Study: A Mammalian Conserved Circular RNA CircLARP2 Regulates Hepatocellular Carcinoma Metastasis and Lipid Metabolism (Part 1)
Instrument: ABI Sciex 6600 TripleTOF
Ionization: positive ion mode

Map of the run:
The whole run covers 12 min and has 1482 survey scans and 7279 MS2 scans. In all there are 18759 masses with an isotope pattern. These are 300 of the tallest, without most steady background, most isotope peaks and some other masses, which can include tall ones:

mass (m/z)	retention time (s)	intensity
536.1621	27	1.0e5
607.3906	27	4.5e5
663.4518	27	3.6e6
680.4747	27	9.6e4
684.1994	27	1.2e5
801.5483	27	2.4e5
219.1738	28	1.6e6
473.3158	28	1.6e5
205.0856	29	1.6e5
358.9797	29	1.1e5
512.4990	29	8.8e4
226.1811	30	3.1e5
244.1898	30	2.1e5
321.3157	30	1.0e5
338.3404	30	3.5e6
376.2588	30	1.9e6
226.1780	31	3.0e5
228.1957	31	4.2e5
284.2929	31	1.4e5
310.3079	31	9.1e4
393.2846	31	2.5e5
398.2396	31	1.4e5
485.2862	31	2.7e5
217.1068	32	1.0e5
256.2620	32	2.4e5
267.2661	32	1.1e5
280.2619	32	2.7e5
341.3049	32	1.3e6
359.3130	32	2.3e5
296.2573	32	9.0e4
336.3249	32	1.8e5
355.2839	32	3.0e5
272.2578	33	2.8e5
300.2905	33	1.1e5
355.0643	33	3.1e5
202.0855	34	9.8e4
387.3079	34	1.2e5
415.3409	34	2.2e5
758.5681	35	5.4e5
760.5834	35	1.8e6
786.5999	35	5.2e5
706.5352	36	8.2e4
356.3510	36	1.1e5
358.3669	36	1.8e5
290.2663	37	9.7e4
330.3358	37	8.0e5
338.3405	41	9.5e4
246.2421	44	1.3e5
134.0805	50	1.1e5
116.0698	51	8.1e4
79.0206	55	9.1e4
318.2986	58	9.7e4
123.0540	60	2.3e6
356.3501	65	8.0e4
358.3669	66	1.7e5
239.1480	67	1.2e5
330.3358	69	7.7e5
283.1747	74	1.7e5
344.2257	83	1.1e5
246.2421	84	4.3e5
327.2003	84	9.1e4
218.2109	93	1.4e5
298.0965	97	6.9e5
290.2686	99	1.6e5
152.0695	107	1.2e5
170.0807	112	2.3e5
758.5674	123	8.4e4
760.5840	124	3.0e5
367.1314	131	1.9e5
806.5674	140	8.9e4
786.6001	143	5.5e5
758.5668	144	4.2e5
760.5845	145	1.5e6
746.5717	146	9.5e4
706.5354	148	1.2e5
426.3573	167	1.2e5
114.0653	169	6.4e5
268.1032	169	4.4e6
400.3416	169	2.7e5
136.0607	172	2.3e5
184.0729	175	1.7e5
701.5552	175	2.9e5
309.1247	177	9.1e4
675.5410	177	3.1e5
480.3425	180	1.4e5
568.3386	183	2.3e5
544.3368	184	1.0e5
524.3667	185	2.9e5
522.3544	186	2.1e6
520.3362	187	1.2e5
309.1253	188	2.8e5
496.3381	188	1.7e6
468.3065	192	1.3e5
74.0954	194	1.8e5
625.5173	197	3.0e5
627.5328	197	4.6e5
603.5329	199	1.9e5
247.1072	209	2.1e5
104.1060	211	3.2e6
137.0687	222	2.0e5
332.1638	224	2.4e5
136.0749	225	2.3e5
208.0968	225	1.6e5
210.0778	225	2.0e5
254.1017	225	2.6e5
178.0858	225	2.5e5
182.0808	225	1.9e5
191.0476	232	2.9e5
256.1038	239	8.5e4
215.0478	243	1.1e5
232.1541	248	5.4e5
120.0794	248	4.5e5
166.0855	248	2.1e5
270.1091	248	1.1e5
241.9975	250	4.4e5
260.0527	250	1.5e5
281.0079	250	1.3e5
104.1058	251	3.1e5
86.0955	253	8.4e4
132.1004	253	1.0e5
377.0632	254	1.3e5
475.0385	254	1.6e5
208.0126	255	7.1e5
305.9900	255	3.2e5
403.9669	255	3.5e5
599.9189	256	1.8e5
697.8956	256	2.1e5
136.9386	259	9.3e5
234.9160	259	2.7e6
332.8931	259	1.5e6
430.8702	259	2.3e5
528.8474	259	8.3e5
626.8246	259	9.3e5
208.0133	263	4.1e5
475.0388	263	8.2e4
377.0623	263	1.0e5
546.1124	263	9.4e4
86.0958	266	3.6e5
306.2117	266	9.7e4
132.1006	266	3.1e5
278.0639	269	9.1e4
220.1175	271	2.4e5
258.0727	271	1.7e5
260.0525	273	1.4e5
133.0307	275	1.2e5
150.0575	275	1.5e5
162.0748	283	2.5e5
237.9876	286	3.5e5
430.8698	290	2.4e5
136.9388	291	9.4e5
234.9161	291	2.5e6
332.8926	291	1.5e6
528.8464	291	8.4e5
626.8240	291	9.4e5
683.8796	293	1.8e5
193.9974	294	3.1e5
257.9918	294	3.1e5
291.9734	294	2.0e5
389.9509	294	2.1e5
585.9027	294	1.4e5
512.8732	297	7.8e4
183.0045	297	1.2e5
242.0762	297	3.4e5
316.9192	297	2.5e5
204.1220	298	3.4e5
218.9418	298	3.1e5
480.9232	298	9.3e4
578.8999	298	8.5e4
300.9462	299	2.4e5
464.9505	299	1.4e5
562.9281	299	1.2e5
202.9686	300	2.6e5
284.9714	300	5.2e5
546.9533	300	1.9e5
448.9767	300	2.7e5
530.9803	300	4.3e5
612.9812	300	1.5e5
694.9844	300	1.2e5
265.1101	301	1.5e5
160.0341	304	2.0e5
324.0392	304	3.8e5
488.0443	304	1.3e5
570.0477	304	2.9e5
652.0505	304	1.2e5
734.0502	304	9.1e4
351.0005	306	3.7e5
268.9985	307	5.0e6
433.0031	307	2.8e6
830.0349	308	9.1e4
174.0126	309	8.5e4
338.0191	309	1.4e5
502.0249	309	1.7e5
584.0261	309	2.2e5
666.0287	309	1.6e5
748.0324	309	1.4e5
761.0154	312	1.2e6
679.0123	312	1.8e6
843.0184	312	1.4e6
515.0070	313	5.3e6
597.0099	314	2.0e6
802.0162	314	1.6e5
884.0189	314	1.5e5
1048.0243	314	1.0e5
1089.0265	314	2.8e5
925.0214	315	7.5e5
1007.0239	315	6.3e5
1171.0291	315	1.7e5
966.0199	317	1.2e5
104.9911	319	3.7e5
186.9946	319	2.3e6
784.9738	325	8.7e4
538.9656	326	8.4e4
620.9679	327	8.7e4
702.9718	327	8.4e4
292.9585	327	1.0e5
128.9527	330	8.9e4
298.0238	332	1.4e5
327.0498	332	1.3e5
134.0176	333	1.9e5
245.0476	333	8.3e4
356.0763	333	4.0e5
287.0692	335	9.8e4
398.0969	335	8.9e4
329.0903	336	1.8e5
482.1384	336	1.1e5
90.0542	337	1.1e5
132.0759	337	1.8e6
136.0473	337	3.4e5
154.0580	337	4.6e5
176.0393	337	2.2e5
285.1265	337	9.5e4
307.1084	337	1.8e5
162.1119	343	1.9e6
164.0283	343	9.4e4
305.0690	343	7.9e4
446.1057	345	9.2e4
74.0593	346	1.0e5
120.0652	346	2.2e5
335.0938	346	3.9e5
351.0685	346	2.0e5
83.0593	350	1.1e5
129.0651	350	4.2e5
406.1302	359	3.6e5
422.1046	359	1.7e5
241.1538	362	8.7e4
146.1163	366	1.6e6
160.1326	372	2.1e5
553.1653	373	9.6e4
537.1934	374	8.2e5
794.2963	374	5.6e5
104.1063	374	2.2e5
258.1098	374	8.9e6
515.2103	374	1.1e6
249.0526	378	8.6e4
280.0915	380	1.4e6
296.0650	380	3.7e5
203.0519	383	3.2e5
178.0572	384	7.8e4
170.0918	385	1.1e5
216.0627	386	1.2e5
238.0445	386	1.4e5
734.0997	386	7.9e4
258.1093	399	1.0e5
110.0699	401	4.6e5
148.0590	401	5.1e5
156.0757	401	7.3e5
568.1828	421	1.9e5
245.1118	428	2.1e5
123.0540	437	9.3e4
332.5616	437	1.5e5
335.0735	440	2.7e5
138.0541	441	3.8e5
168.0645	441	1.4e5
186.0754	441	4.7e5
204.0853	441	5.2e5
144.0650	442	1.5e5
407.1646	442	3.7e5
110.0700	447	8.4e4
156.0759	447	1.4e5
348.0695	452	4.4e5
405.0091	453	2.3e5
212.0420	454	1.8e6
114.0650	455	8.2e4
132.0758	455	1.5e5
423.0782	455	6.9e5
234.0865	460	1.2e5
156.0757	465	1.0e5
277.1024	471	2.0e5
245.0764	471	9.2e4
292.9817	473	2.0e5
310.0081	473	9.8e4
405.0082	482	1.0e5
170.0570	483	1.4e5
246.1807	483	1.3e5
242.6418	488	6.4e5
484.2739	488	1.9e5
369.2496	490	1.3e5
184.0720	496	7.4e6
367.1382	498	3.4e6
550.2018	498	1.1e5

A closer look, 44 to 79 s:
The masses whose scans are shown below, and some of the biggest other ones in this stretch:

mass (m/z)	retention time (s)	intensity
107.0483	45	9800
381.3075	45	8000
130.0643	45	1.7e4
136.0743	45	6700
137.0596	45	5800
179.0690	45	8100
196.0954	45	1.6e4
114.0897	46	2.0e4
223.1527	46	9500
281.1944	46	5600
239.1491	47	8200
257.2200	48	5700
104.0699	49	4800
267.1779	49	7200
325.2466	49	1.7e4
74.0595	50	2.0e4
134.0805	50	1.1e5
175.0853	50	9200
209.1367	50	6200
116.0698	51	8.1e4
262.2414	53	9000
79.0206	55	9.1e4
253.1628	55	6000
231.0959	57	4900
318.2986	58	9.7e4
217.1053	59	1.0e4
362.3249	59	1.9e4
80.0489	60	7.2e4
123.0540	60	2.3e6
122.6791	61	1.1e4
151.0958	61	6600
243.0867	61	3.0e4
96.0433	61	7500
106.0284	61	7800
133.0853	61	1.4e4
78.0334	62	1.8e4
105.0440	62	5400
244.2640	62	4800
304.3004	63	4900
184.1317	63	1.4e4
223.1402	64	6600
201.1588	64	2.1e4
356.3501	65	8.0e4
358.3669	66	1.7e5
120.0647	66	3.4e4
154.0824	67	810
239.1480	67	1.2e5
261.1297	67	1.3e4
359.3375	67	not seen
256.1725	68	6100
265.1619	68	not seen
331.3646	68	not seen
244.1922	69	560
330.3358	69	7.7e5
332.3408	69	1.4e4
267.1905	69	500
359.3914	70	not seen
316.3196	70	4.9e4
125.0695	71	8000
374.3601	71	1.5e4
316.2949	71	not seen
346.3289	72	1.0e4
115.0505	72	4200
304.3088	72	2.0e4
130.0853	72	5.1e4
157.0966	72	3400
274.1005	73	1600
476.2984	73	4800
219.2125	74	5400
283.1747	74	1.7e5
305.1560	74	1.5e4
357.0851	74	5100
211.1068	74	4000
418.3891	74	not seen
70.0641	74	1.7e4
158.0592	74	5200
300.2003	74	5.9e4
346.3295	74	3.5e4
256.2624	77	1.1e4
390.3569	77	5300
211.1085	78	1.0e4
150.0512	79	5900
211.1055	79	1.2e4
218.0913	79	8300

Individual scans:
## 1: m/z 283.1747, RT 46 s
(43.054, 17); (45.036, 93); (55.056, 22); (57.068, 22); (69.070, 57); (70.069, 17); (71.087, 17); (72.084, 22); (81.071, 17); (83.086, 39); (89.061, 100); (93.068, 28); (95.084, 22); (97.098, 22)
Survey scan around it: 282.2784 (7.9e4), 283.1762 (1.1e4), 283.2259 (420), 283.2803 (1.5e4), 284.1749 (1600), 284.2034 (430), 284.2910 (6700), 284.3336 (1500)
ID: Ion formula C12H27O7+; adduct and structure open. This scan alone may not settle the call. Much of the strong signal is not assigned to this ion. The spectrum may be mixed.

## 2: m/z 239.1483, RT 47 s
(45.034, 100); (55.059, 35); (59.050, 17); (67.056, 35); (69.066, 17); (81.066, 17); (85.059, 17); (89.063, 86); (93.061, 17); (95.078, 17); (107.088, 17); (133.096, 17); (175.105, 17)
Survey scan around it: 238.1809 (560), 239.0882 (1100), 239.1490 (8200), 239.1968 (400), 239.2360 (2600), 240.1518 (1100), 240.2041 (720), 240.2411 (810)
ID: Ion formula C10H23O6+; adduct and structure open. This scan alone may not settle the call. Much of the strong signal is not assigned to this ion.

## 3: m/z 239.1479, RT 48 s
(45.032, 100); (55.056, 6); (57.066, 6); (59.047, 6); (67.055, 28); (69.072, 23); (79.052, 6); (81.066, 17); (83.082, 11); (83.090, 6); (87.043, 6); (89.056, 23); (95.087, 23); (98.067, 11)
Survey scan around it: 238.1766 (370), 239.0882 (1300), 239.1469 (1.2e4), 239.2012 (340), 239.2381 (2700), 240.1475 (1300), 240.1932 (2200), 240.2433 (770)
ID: [M+H]+ of C10H22O6, probably pentaethylene glycol, OCCOCCOCCOCCOCCO. (p = 0.71). Class: Organooxygen compounds. This scan alone may not settle the call.
Ranked candidates for C10H22O6 [M+H]+: pentaethylene glycol, OCCOCCOCCOCCOCCO: 0.71 | none of these: 0.29

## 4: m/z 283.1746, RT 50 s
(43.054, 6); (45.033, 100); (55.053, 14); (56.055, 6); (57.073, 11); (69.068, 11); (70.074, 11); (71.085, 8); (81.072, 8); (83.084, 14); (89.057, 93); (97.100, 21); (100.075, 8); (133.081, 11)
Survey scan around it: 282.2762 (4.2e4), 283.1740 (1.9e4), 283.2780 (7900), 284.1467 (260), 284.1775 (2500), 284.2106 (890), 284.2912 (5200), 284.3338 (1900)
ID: [M+H]+ of C12H26O7; best candidate, uncertain: Hexaethylene glycol, OCCOCCOCCOCCOCCOCCO. This scan alone may not settle the call. (p = 0.68).
Ranked candidates for C12H26O7 [M+H]+: Hexaethylene glycol, OCCOCCOCCOCCOCCOCCO: 0.68 | none of these: 0.32

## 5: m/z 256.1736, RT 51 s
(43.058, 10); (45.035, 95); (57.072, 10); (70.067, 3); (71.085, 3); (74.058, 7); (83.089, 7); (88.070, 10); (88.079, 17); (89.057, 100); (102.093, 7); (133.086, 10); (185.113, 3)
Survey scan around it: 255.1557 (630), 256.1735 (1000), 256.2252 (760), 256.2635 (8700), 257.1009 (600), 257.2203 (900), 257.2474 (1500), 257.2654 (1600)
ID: Ion formula C10H26NO6+; adduct and structure open. Another ion of the same compound would help confirm this. Much of the strong signal is not assigned to this ion. The spectrum may be mixed.

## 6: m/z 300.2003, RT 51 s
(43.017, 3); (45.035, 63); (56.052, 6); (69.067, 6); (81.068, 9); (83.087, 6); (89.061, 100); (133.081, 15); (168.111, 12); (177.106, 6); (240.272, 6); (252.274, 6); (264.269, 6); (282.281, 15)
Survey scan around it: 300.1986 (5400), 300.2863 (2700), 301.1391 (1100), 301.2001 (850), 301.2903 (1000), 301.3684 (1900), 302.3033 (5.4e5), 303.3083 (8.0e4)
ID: Comes out with scan 4, and together they fit one molecule, C12H26O7, as [M+H]+ there and [M+NH4]+ here. The ion is then C12H30NO7+.

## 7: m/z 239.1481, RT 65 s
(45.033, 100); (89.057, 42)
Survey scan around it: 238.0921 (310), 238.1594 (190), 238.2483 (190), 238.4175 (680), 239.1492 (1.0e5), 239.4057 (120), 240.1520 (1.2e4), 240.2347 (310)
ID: [M+H]+ of C10H22O6; best candidate, uncertain: pentaethylene glycol, OCCOCCOCCOCCOCCO. (p = 0.66). Class: Organooxygen compounds.
Ranked candidates for C10H22O6 [M+H]+: pentaethylene glycol, OCCOCCOCCOCCOCCO: 0.66 | none of these: 0.34

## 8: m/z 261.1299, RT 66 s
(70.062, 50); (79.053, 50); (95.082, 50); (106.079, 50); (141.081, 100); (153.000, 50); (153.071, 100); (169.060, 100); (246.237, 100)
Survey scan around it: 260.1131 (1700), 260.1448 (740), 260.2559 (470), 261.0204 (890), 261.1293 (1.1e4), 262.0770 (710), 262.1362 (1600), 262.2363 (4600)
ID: This mass peaks at the same time as that of scan 3, and together they fit one molecule, C10H22O6, as [M+H]+ there and [M+Na]+ here. That would make the ion C10H22NaO6+.

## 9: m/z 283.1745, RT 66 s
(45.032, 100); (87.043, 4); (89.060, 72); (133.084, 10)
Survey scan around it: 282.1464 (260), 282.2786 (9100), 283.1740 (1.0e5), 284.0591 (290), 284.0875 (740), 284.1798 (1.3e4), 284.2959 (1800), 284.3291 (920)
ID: Assigned product ions: 133.084 C6H13O3+, 89.060 C4H9O2+, 87.043 C4H7O2+, 45.032 C2H5O+. [M+H]+ of C12H26O7: Hexaethylene glycol, OCCOCCOCCOCCOCCOCCO. (p = 0.95). Class: Organooxygen compounds.
Ranked candidates for C12H26O7 [M+H]+: Hexaethylene glycol, OCCOCCOCCOCCOCCOCCO: 0.95 | none of these: 0.05

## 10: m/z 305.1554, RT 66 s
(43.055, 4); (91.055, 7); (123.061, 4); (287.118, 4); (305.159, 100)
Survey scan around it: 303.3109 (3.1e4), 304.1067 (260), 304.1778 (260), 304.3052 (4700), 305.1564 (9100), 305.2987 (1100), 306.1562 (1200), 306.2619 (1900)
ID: Elutes with scan 9, and together they fit one molecule, C12H26O7, as [M+H]+ there and [M+Na]+ here. [M+Na]+ of C12H26O7, probably Hexaethylene glycol, OCCOCCOCCOCCOCCOCCO. (p = 0.89) Class: Organooxygen compounds. Another ion of the same compound would help confirm this.

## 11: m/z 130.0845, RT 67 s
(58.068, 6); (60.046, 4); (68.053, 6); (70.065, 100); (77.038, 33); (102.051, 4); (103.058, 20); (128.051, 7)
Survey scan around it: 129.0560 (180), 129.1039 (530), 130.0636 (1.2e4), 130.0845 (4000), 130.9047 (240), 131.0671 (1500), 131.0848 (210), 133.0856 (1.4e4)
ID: Precursor loses C2H4O2 to 70.065. Fragments with one fitting formula: 70.065 C4H8N+. The spectrum may be mixed.

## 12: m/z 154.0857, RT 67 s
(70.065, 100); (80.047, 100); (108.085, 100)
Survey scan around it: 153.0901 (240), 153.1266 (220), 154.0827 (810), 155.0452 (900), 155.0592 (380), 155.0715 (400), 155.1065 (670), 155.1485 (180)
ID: C8H12NO2+; most likely C8H11NO2 as [M+H]+. No structure assigned. Much of the strong signal is not assigned to this ion.

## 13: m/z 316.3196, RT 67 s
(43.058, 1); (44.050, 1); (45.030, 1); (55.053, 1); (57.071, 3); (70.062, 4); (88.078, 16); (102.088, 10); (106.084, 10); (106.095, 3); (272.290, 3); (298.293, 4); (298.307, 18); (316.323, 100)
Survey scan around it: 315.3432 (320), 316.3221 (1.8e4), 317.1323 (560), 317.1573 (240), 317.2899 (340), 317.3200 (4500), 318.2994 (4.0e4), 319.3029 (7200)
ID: Ion formula C19H42NO2+; adduct and structure open. This scan alone may not settle the call.

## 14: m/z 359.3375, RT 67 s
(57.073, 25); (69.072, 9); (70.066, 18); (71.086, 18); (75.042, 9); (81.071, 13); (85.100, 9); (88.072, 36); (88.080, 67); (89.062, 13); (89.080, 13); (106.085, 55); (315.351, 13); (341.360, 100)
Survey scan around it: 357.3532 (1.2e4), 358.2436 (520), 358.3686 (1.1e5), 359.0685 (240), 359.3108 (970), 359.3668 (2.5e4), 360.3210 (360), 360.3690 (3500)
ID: Fragments with one fitting formula: 106.085 C4H12NO2+, 85.100 C6H13+, 81.071 C6H9+, 71.086 C5H11+, 70.066 C4H8N+.

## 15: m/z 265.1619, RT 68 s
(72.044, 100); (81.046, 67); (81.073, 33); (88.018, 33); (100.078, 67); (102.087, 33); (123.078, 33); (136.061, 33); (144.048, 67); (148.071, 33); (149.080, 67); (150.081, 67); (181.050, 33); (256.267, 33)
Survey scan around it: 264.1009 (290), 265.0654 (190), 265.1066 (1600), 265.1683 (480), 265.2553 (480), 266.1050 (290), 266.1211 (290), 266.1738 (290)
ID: Best ion formula, uncertain: C12H25O6+. Another ion of the same compound would help confirm this. Much of the strong signal is not assigned to this ion.

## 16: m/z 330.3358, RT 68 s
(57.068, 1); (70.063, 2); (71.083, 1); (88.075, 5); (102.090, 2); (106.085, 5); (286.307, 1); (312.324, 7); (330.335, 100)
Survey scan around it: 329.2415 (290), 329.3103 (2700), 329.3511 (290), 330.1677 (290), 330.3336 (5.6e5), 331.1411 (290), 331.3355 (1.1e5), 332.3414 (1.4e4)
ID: Ion formula C20H44NO2+; adduct and structure open. (p = 1.00)

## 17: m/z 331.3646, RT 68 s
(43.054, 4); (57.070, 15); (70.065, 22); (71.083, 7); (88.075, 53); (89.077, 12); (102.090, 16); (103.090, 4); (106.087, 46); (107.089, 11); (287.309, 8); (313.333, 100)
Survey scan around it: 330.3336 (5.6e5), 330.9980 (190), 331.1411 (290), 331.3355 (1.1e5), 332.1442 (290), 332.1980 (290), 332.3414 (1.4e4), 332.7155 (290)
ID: Fragments with one fitting formula: 106.087 C4H12NO2+, 88.075 C4H10NO+, 70.065 C4H8N+, 57.070 C4H9+.

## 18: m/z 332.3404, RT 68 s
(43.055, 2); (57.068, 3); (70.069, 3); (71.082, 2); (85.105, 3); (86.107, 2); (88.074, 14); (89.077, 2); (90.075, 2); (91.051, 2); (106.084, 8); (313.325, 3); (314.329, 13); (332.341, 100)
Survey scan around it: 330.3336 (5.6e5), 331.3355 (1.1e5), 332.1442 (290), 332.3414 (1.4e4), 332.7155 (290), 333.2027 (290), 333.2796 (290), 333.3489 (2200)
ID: Precursor loses H2O to 314.329. Fragments with one fitting formula: 43.055 C3H7+.

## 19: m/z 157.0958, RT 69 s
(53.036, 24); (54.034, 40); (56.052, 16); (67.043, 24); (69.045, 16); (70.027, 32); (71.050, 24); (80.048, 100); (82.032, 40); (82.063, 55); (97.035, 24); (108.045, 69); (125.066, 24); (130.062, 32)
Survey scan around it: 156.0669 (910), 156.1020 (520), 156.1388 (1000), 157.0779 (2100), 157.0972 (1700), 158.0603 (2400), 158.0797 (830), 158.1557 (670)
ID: Precursor loses C2H5NO2 to 82.063. Fragments: 108.045 C6H6NO+, 80.048 C5H6N+, 54.034 C3H4N+. Best ion formula, uncertain: C7H13N2O2+. Much of the strong signal is not assigned to this ion. The spectrum may be mixed.

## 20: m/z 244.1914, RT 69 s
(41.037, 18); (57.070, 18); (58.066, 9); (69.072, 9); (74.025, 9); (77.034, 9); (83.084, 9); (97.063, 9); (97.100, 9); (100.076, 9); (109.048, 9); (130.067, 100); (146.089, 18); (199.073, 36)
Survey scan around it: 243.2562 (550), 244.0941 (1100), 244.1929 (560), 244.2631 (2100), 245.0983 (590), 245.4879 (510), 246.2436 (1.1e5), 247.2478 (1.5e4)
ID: Fragments with one fitting formula: 100.076 C5H10NO+, 97.100 C7H13+, 58.066 C3H8N+, 57.070 C4H9+, 41.037 C3H5+. The spectrum may be mixed.

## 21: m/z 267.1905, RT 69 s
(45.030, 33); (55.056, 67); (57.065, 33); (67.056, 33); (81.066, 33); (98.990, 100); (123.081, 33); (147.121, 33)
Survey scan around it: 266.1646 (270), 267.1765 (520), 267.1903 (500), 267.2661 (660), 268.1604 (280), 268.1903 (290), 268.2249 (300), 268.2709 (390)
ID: Best ion formula, uncertain: C14H28NaO3+. Another ion of the same compound would help confirm this. Much of the strong signal is not assigned to this ion. The spectrum may be mixed.

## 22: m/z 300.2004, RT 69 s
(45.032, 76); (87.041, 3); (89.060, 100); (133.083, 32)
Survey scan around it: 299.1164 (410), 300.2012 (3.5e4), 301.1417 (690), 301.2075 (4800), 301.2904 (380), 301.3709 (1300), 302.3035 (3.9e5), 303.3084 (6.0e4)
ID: Appears at about the same time as scan 9, and together they fit one molecule, C12H26O7, as [M+H]+ there and [M+NH4]+ here. [M+NH4]+ of C12H26O7: Hexaethylene glycol, OCCOCCOCCOCCOCCOCCO. (p = 0.91).
Ranked candidates for C12H26O7 [M+NH4]+: Hexaethylene glycol, OCCOCCOCCOCCOCCOCCO: 0.91 | none of these: 0.09

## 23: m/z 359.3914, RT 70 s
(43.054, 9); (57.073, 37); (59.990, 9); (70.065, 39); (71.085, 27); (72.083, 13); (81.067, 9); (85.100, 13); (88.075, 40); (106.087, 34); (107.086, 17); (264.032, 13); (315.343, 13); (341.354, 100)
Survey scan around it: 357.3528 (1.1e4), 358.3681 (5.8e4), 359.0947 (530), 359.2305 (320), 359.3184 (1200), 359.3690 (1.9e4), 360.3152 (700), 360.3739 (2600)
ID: Fragments with one fitting formula: 107.086 C8H11+, 106.087 C4H12NO2+, 88.075 C4H10NO+, 71.085 C5H11+, 70.065 C4H8N+.

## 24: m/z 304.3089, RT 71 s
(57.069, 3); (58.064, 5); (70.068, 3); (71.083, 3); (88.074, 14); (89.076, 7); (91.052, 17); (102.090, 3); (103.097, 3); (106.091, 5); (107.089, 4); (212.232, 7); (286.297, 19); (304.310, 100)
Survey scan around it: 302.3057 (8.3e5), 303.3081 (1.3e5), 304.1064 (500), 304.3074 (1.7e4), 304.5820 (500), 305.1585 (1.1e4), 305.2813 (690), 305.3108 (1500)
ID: Precursor loses H2O to 286.297. Fragments with one fitting formula: 103.097 C3H11N4+, 58.064 C3H8N+, 57.069 C4H9+.

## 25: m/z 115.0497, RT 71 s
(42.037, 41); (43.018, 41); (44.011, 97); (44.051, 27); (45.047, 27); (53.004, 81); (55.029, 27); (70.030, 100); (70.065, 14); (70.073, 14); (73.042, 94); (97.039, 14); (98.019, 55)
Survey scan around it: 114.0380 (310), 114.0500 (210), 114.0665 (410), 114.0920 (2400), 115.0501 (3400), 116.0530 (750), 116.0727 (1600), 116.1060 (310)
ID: Precursor loses H2O to 97.039, C2H4O2 to 55.029. Fragments with one fitting formula: 97.039 C4H5N2O+, 55.029 C2H3N2+, 43.018 C2H3O+.

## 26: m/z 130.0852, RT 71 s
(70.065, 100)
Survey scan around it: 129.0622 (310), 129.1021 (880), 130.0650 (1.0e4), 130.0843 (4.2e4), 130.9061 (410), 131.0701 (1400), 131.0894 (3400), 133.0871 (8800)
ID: Precursor loses C2H4O2 to 70.065. Best ion formula, uncertain: C6H12NO2+. (p = 0.88).
Ranked candidates for C6H11NO2 [M+H]+: O=C(O)CC1CCCN1: 0.09 | Methyl D-prolinate, COC(=O)C1CCCN1: 0.06 | none of these: 0.85

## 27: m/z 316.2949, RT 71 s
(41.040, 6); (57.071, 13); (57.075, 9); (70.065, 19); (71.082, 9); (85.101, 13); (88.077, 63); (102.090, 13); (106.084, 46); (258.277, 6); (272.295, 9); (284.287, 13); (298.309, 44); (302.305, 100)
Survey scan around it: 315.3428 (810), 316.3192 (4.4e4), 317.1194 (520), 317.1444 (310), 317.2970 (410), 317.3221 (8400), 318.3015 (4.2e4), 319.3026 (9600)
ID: Fragments with one fitting formula: 85.101 C6H13+, 70.065 C4H8N+, 57.071 C4H9+, 41.040 C3H5+.

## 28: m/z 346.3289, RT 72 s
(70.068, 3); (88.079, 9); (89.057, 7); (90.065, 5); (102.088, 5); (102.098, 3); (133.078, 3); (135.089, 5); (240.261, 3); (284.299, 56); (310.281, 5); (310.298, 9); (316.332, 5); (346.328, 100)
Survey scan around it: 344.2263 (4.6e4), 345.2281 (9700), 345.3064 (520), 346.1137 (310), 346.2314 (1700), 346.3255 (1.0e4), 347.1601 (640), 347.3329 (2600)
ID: Ion formula C20H44NO3+; adduct and structure open. This scan alone may not settle the call.

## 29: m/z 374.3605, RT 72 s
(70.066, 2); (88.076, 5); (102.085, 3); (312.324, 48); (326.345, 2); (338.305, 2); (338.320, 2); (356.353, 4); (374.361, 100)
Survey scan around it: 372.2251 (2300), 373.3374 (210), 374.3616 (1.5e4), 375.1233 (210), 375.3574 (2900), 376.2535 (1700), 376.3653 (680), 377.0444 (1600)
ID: C22H48NO3+; most likely C22H47NO3 as [M+H]+. No structure assigned. (p = 0.93).
Ranked candidates for C22H47NO3 [M+H]+: 2-[hexadecyl-[2-(2-hydroxyethoxy)ethyl]amino]ethanol, CCCCCCCCCCCCCCCCN(CCO)CCOCCO: 0.29 | none of these: 0.71

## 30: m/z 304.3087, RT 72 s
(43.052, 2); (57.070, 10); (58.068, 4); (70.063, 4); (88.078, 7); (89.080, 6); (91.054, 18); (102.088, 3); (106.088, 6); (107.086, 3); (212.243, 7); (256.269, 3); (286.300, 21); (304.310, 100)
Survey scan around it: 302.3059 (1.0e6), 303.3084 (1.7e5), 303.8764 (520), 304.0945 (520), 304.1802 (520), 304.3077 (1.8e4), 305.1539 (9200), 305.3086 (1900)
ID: Precursor loses H2O to 286.300. Fragments with one fitting formula: 57.070 C4H9+.

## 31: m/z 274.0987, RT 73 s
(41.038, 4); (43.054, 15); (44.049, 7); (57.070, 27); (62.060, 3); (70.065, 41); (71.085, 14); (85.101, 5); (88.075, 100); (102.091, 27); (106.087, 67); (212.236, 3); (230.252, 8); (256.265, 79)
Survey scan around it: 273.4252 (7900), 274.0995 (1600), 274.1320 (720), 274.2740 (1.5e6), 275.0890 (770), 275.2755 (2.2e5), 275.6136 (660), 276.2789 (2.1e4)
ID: Fragments with one fitting formula: 106.087 C4H12NO2+, 88.075 C4H10NO+, 70.065 C4H8N+, 57.070 C4H9+, 43.054 C3H7+. The spectrum may be mixed.

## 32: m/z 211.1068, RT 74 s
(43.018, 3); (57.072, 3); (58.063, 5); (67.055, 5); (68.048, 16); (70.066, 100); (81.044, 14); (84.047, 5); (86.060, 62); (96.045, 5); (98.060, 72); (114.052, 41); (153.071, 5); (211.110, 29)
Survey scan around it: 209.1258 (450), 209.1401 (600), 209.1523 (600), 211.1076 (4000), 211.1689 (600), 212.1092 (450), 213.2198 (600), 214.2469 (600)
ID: [M+H]+ of C10H14N2O3; a weak lead is Cyclic-Pro-hyp, O=C1C2CC(O)CN2C(=O)C2CCCN12 or something close to it. (p = 0.57) Class: Carboxylic acids and derivatives.

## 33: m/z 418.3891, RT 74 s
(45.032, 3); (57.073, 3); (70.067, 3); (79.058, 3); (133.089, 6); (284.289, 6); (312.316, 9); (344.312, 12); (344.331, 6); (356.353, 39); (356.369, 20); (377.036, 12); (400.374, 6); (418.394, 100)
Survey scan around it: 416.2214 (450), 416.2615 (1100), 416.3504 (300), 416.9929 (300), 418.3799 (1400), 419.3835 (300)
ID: Fragments with one fitting formula: 45.032 C2H5O+.

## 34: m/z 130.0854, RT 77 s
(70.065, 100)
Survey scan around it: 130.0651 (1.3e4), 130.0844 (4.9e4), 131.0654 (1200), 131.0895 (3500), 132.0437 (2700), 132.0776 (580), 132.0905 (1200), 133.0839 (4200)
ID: Precursor loses C2H4O2 to 70.065. Best ion formula, uncertain: C6H12NO2+. (p = 0.88).
Ranked candidates for C6H11NO2 [M+H]+: O=C(O)CC1CCCN1: 0.09 | Methyl D-prolinate, COC(=O)C1CCCN1: 0.06 | none of these: 0.85

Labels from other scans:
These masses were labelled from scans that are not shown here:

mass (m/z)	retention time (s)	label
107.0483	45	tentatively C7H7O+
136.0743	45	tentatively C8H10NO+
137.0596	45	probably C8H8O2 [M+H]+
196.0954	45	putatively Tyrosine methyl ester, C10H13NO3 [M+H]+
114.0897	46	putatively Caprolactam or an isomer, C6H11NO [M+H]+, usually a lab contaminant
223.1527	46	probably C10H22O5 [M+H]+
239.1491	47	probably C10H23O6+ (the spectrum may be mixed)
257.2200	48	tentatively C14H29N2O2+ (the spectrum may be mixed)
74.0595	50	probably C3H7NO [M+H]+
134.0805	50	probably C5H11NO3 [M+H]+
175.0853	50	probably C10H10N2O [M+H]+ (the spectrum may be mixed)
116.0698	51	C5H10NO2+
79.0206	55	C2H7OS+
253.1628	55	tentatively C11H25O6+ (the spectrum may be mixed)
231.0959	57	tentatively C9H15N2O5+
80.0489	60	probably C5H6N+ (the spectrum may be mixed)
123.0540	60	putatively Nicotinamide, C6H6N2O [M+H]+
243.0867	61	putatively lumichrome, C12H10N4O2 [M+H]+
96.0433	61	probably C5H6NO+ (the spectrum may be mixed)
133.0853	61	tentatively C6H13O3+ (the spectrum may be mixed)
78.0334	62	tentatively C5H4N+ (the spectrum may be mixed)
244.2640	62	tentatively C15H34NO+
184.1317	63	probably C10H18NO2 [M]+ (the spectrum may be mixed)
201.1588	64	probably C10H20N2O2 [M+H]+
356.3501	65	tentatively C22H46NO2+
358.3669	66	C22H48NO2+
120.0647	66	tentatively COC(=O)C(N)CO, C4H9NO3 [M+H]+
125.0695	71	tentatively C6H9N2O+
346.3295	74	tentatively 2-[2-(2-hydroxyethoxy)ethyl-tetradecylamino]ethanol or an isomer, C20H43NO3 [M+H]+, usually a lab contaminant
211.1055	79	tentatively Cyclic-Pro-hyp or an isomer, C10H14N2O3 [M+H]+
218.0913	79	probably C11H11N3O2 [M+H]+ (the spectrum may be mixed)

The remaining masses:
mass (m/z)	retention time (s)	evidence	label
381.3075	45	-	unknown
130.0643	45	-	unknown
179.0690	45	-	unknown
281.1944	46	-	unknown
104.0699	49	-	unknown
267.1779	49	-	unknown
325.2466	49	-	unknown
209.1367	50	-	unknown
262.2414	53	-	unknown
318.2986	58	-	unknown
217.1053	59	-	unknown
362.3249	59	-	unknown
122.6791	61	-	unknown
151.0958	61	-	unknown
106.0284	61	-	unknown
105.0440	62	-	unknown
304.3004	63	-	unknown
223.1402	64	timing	probably [M+Na]+ of the molecule that gives 201.1588 (C10H20N2O2)
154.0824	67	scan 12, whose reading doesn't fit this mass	unknown
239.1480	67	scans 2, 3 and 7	likely pentaethylene glycol, C10H22O6 [M+H]+, usually a lab contaminant
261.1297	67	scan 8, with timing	probably [M+Na]+ of the molecule that gives 239.1480 (likely pentaethylene glycol), usually a lab contaminant
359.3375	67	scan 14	unknown
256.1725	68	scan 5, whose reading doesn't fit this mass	unknown
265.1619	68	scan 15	tentatively C12H25O6+ (the spectrum may be mixed) (not in the survey scan, so doubtful)
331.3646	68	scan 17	unknown
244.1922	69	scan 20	unknown
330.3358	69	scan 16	C20H44NO2+
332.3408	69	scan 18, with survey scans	probably an isotope peak of 330.3358
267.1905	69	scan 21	tentatively C14H28NaO3+ (the spectrum may be mixed)
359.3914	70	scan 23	unknown
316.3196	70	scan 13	probably C19H42NO2+
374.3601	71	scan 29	probably C22H47NO3 [M+H]+
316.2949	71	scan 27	unknown
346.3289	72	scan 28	probably C20H44NO3+
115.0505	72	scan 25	unknown
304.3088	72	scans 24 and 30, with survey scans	probably an isotope peak of 302.3050
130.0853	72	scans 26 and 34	tentatively C6H12NO2+
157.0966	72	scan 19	tentatively C7H13N2O2+ (the spectrum may be mixed)
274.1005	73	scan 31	unknown
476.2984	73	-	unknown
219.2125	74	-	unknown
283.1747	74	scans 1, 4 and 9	Hexaethylene glycol, C12H26O7 [M+H]+, usually a lab contaminant
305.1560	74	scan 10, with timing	probably [M+Na]+ of the molecule that gives 283.1747 (Hexaethylene glycol), usually a lab contaminant
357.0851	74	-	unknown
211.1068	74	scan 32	tentatively Cyclic-Pro-hyp or an isomer, C10H14N2O3 [M+H]+
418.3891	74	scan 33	unknown
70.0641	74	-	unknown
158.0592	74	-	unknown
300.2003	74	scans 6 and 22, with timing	probably [M+NH4]+ of the molecule that gives 283.1747 (Hexaethylene glycol), usually a lab contaminant
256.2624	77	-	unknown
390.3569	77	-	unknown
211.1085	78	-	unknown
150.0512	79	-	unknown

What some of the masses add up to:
- At 64 s, 2 masses probably come from one molecule, C10H20N2O2: 201.1588 [M+H]+ and 223.1402 [M+Na]+.
- At 67 s, 2 masses probably come from one molecule, likely pentaethylene glycol (C10H22O6), usually a lab contaminant: 239.1480 [M+H]+ and 261.1297 [M+Na]+.
- At 74 s, 3 masses probably come from one molecule, Hexaethylene glycol (C12H26O7), usually a lab contaminant: 283.1747 [M+H]+, 305.1560 [M+Na]+ and 300.2003 [M+NH4]+.